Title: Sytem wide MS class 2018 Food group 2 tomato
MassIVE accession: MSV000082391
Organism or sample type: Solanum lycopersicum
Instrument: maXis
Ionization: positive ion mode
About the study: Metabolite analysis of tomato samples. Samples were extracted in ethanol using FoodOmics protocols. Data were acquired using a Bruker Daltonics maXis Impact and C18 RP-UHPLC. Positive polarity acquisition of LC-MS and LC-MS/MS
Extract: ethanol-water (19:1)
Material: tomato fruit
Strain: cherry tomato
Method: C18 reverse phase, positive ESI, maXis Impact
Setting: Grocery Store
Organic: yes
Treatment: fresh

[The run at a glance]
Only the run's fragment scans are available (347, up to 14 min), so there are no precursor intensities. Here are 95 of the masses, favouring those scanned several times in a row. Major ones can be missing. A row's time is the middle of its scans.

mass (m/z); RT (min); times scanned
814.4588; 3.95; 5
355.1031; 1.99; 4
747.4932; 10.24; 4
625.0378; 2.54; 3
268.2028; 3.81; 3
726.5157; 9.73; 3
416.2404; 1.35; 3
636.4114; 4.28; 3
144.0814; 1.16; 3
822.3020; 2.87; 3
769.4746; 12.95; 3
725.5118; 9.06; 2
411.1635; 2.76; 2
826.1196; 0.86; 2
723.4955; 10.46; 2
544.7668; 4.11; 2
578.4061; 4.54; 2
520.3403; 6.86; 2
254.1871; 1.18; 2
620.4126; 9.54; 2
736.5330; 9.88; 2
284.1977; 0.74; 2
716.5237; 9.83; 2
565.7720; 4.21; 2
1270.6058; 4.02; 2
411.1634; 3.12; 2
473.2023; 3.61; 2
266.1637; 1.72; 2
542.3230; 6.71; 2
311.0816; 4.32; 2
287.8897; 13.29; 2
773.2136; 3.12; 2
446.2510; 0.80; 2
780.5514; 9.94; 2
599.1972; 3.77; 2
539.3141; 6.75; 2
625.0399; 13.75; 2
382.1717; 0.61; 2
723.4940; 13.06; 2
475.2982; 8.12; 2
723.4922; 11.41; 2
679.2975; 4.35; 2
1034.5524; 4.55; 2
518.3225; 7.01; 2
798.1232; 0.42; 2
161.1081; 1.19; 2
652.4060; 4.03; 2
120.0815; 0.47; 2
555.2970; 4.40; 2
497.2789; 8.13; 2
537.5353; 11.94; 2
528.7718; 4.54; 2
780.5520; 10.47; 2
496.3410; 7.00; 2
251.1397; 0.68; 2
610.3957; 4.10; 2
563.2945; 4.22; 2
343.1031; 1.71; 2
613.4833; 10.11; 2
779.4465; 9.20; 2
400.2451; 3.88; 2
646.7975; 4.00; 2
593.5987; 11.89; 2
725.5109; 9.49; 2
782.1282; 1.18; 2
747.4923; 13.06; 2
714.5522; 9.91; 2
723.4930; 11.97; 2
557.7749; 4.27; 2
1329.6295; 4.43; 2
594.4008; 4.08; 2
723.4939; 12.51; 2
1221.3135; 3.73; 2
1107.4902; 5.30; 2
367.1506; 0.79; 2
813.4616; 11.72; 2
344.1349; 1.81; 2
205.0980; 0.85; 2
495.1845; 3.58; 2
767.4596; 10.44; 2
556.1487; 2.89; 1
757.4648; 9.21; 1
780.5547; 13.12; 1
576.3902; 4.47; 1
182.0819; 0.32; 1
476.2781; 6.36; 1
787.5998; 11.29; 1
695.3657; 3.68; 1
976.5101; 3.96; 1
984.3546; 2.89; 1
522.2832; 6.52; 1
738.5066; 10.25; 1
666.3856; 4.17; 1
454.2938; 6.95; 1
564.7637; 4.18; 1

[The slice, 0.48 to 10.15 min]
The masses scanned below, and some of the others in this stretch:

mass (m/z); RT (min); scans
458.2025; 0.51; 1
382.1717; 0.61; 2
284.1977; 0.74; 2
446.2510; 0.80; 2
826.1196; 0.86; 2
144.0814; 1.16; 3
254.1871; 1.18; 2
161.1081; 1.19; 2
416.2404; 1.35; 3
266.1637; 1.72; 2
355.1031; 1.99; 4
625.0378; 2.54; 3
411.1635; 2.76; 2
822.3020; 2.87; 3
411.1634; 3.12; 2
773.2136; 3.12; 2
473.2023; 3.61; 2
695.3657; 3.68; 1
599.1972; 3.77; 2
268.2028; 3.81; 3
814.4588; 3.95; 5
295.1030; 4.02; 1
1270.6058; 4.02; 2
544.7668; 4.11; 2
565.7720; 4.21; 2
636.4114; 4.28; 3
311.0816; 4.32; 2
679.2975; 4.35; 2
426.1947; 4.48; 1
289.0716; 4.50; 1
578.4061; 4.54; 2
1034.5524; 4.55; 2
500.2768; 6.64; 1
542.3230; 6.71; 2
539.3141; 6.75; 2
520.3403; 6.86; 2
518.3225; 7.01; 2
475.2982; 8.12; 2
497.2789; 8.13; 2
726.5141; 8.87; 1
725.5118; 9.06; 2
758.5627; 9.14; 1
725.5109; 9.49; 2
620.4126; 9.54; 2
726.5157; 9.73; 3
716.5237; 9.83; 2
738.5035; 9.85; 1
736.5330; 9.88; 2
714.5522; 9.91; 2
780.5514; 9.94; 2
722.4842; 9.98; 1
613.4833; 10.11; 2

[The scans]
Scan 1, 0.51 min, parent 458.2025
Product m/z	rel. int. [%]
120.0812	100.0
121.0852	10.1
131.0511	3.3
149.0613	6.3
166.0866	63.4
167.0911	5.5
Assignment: Tentative composition C21H32NO10+. (p = 0.87). Likely class: Carboxylic acids and derivatives.
Peak formulas, by exact mass: 166.0866 C9H12NO2+; 149.0613 C9H9O2+; 120.0812 C8H10N+

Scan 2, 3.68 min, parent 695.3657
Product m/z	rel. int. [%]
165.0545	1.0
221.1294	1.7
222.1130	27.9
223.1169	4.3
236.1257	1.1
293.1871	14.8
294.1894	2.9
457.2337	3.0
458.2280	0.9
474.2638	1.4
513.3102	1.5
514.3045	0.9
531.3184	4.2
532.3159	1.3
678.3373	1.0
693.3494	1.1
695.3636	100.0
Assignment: Candidate ion formulas, none certain: C41H51N4O4S+, score 0.09.

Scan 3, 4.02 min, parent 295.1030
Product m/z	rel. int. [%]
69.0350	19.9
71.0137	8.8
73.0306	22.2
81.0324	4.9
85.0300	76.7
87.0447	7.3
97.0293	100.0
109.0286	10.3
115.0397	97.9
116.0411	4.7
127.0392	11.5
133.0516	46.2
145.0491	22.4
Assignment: Composition C11H19O9+; not identified further. A better scan would help confirm this. (p = 0.98).
Peak formulas, by exact mass: 127.0392 C6H7O3+; 115.0397 C5H7O3+; 109.0286 C6H5O2+; 97.0293 C5H5O2+; 87.0447 C4H7O2+; 71.0137 C3H3O2+
Ranked candidates for C11H20O10 [M+H-H2O]+: 0.04 Vicianose, OC1COC(OCC2OC(O)C(O)C(O)C2O)C(O)C1O; 0.03 beta-Gal-(1->3)-Ara, OCC1OC(OC2C(O)COC(O)C2O)C(O)C(O)C1O; 0.03 Glcp-(1<->1)-Xylp, OCC1OC(OC2OCC(O)C(O)C2O)C(O)C(O)C1O; 0.90 none of these

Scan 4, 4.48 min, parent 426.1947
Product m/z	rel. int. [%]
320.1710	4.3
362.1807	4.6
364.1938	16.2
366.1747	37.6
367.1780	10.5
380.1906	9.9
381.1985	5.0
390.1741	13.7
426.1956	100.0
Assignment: Candidate ion formulas, none certain: C23H29N3O3P+, score 0.32. Mass differences fit 2 H2O to 390.1741, CH2O2 to 380.1906, C2H4O2 to 366.1747.

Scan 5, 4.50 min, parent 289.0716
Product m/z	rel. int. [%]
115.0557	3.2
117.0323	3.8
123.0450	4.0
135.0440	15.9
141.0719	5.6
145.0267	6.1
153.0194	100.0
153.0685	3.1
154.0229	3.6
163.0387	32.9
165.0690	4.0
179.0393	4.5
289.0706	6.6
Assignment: Tentative composition C15H13O6+. The call may need more than this one scan. (p = 0.82).
Peak formulas, by exact mass: 289.0706 precursor; 153.0194 C7H5O4+; 135.0440 C8H7O2+; 123.0450 C7H7O2+

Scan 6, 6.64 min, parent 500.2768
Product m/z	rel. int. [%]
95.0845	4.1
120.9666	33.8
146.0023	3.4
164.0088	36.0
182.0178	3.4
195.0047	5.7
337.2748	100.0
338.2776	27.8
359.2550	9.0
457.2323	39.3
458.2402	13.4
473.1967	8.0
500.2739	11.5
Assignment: Ion C23H44NNaO7P+, likely [M+Na]+ of C23H44NO7P; structure open. A better scan would help confirm this. (p = 0.77).
Peak formulas, by exact mass: 500.2739 precursor; 337.2748 C21H37O3+; 195.0047 C3H9NaO6P+; 164.0088 C2H8NNaO4P+

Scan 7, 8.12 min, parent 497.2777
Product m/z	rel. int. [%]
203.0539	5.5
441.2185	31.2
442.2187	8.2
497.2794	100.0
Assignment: Ion C28H43NaO4P+, likely [M+Na]+ of C28H43O4P; structure open. Another ion of the same compound would help confirm this. (p = 0.80).
Peak formulas, by exact mass: 497.2794 precursor; 441.2185 C24H35NaO4P+ loss of C4H8

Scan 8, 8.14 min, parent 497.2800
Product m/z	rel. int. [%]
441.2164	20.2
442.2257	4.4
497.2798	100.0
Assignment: Composition C28H43NaO4P+; not identified further. Another ion of the same compound would help confirm this.

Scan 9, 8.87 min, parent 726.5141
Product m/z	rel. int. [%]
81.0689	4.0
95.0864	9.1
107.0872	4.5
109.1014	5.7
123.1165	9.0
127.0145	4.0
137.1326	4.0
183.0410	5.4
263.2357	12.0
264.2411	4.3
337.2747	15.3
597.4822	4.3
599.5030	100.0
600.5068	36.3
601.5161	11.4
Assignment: Tentative composition C41H74O8P+. What was isolated is the M+1 isotope of that ion.

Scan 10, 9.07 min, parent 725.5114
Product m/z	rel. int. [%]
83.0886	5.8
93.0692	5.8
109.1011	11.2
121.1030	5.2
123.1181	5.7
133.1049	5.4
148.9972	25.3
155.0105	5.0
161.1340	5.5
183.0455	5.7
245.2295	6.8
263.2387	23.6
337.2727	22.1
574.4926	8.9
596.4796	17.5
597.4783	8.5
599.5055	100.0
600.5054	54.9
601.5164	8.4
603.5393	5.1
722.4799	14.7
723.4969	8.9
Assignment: [M+H]+ of C41H73O8P; a weak lead is CCCCCC=CCC=CCCCCCCCC(=O)OCC(COP(=O)(O)OCC)OC(=O)CCCCCCCC=CCC=CCCCCC or something close to it. (p = 0.59). Likely class: Glycerophospholipids.
Peak formulas, by exact mass: 603.5393 C39H71O4+; 599.5055 C39H67O4+; 263.2387 C18H31O+; 183.0455 C12H7O2+; 161.1340 C12H17+; 155.0105 C3H8O5P+; 123.1181 C9H15+; 109.1011 C8H13+

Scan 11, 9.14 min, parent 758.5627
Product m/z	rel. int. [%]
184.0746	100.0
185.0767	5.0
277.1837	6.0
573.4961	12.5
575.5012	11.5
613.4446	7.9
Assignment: Tentative composition C42H79NO8P+. What was isolated is the M+2 isotope of that ion. (p = 0.62)

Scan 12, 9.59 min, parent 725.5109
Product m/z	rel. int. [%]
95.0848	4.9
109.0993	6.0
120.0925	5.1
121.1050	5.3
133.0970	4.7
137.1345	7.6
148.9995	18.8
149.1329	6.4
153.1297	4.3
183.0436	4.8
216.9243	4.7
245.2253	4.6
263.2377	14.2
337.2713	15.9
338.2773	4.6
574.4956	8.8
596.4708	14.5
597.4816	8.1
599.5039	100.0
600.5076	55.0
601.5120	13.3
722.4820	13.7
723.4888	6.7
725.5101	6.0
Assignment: Ion C41H74O8P+, likely [M+H]+ of C41H73O8P; structure open. A better scan would help confirm this. (p = 0.79).
Peak formulas, by exact mass: 725.5101 precursor; 599.5039 C39H67O4+; 263.2377 C18H31O+; 149.1329 C11H17+

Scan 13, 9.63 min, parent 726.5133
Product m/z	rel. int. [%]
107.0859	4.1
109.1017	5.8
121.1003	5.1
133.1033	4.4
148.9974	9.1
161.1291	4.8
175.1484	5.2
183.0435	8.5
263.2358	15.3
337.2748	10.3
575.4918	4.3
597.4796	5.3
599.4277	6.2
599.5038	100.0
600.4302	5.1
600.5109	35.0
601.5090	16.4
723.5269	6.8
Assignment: Tentative composition C41H74O8P+. What was isolated is the M+1 isotope of that ion. (p = 0.50)

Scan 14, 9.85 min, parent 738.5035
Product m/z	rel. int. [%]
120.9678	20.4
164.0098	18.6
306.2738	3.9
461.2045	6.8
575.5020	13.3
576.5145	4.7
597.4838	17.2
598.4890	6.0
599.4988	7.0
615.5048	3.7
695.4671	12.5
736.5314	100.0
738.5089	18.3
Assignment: Tentative composition C41H71NO8P+. What was isolated is the M+2 isotope of that ion.

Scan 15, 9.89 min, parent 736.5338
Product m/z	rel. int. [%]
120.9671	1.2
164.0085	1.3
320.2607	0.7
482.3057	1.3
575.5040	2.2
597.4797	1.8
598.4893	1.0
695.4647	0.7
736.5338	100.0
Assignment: Tentative composition C40H75NNaO9+. A better scan would help confirm this. (p = 0.73).
Peak formulas, by exact mass: 736.5338 precursor; 597.4797 C38H63NO4+•; 320.2607 C20H34NO2+; 164.0085 C6H5NaO4+•

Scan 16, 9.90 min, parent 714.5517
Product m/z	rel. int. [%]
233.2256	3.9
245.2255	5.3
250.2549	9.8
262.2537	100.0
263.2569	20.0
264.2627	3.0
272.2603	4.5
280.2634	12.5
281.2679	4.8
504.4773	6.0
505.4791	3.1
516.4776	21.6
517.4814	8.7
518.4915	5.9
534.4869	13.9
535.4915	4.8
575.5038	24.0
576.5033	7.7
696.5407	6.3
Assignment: A weak lead: HexCer 34:2;O3, C40H75NO9, [M+H]+. (p = 0.54).
Peak formulas, by exact mass: 576.5033 C36H66NO4+; 575.5038 C37H67O4+; 272.2603 C16H34NO2+; 262.2537 C18H32N+; 250.2549 C17H32N+

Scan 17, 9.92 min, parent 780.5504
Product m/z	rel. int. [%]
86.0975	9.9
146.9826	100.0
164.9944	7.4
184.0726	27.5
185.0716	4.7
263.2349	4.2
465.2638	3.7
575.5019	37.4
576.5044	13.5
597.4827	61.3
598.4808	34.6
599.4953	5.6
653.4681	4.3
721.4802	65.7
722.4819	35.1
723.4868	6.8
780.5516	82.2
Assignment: Ion C42H80NNaO8P+, likely [M+Na]+ of C42H80NO8P; structure open. (p = 0.73). Likely class: Glycerophospholipids.
Peak formulas, by exact mass: 780.5516 precursor; 721.4802 C39H71NaO8P+ loss of C3H9N; 575.5019 C35H68NaO4+; 263.2349 C16H32NaO+; 146.9826 C2H5NaO4P+; 86.0975 C5H12N+

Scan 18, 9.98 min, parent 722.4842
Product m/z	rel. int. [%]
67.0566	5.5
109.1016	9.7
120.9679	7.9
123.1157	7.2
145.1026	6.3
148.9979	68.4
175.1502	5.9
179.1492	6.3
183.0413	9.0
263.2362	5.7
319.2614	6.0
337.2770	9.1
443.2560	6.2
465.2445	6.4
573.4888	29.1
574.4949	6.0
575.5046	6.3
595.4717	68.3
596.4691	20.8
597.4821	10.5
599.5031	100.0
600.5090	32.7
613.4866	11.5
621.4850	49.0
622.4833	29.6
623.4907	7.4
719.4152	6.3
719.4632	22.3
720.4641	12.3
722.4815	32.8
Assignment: Tentative composition C39H71NaO8P+. What was isolated is the M+1 isotope of that ion. (p = 0.52)

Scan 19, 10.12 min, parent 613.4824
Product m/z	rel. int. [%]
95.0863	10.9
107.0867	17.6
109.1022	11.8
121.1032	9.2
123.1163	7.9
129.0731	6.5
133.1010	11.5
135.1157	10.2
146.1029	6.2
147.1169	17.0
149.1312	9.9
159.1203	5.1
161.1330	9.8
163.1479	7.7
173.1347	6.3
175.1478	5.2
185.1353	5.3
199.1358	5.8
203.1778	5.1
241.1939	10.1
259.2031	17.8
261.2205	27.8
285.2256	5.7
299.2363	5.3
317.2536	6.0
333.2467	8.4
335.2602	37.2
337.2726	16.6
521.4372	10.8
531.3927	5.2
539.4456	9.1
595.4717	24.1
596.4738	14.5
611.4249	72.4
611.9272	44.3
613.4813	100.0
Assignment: Mass differences fit H2O to 595.4717. Low-mass fragments fit 161.1330 C12H17+, 147.1169 C11H15+, 109.1022 C8H13+, 107.0867 C8H11+, 95.0863 C7H11+.

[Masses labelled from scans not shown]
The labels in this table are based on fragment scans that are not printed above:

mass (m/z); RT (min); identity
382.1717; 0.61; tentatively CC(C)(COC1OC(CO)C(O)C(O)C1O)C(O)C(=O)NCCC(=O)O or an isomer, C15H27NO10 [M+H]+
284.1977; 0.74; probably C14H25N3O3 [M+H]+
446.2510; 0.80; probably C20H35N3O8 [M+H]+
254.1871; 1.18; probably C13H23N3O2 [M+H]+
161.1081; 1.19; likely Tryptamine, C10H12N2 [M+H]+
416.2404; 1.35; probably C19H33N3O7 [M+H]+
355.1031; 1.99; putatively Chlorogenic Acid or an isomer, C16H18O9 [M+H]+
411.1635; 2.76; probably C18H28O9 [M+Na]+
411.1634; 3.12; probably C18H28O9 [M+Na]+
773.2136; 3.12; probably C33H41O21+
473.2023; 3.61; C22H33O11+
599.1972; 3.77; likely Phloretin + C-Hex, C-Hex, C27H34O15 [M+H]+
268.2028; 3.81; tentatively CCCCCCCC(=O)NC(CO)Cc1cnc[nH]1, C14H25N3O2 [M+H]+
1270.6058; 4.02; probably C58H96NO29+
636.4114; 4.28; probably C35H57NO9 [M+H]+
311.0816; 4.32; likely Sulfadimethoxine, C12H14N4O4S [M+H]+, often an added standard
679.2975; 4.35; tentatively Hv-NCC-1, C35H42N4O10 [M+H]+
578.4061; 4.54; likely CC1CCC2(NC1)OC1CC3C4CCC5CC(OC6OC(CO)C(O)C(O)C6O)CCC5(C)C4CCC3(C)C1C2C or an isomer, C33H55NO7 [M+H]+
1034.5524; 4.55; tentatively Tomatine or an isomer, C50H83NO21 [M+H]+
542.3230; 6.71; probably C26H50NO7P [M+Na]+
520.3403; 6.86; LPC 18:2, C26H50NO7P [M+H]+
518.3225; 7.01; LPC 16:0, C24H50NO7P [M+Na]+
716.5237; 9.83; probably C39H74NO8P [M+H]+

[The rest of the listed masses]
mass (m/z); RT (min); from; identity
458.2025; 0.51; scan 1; tentatively C21H32NO10+
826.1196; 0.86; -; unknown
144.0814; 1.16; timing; probably [M+H-NH3]+ of the molecule that gives 161.1081 (likely Tryptamine)
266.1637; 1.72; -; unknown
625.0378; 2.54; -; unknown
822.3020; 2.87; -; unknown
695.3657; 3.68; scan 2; unknown
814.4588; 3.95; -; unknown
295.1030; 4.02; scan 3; probably C11H19O9+
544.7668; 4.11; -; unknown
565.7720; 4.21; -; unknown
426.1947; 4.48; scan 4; unknown
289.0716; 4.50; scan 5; tentatively C15H13O6+
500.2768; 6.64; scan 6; probably C23H44NO7P [M+Na]+
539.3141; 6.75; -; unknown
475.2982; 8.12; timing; probably [M+H]+ of the molecule that gives 497.2789 (C28H43O4P)
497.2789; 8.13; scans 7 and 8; probably C28H43O4P [M+Na]+
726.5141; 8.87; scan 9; perhaps an isotope peak of C41H74O8P+
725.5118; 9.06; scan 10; tentatively CCCCCC=CCC=CCCCCCCCC(=O)OCC(COP(=O)(O)OCC)OC(=O)CCCCCCCC=CCC=CCCCCC or an isomer, C41H73O8P [M+H]+
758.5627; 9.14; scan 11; perhaps an isotope peak of C42H79NO8P+
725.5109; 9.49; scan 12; probably C41H73O8P [M+H]+
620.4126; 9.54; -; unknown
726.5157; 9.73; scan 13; perhaps an isotope peak of C41H74O8P+
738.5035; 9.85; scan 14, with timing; probably [M+Na]+ of the molecule that gives 716.5237 (C39H74NO8P)
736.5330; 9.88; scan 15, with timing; probably [M+Na]+ of the molecule that gives 714.5522 (tentatively HexCer 34:2;O3)
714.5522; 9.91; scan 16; tentatively HexCer 34:2;O3, C40H75NO9 [M+H]+
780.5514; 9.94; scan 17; probably C42H80NO8P [M+Na]+
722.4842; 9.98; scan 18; perhaps an isotope peak of C39H71NaO8P+
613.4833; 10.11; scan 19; unknown

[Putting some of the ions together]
- At 1.19 min, 2 masses probably come from one molecule, likely Tryptamine (C10H12N2): 161.1081 [M+H]+ and 144.0814 [M+H-NH3]+.
- At 8.13 min, 2 masses probably come from one molecule, C28H43O4P: 497.2789 [M+Na]+ and 475.2982 [M+H]+.
- At 9.83 min, 2 masses probably come from one molecule, C39H74NO8P: 716.5237 [M+H]+ and 738.5035 [M+Na]+.
- At 9.91 min, 2 masses probably come from one molecule, tentatively HexCer 34:2;O3 (C40H75NO9): 714.5522 [M+H]+ and 736.5330 [M+Na]+.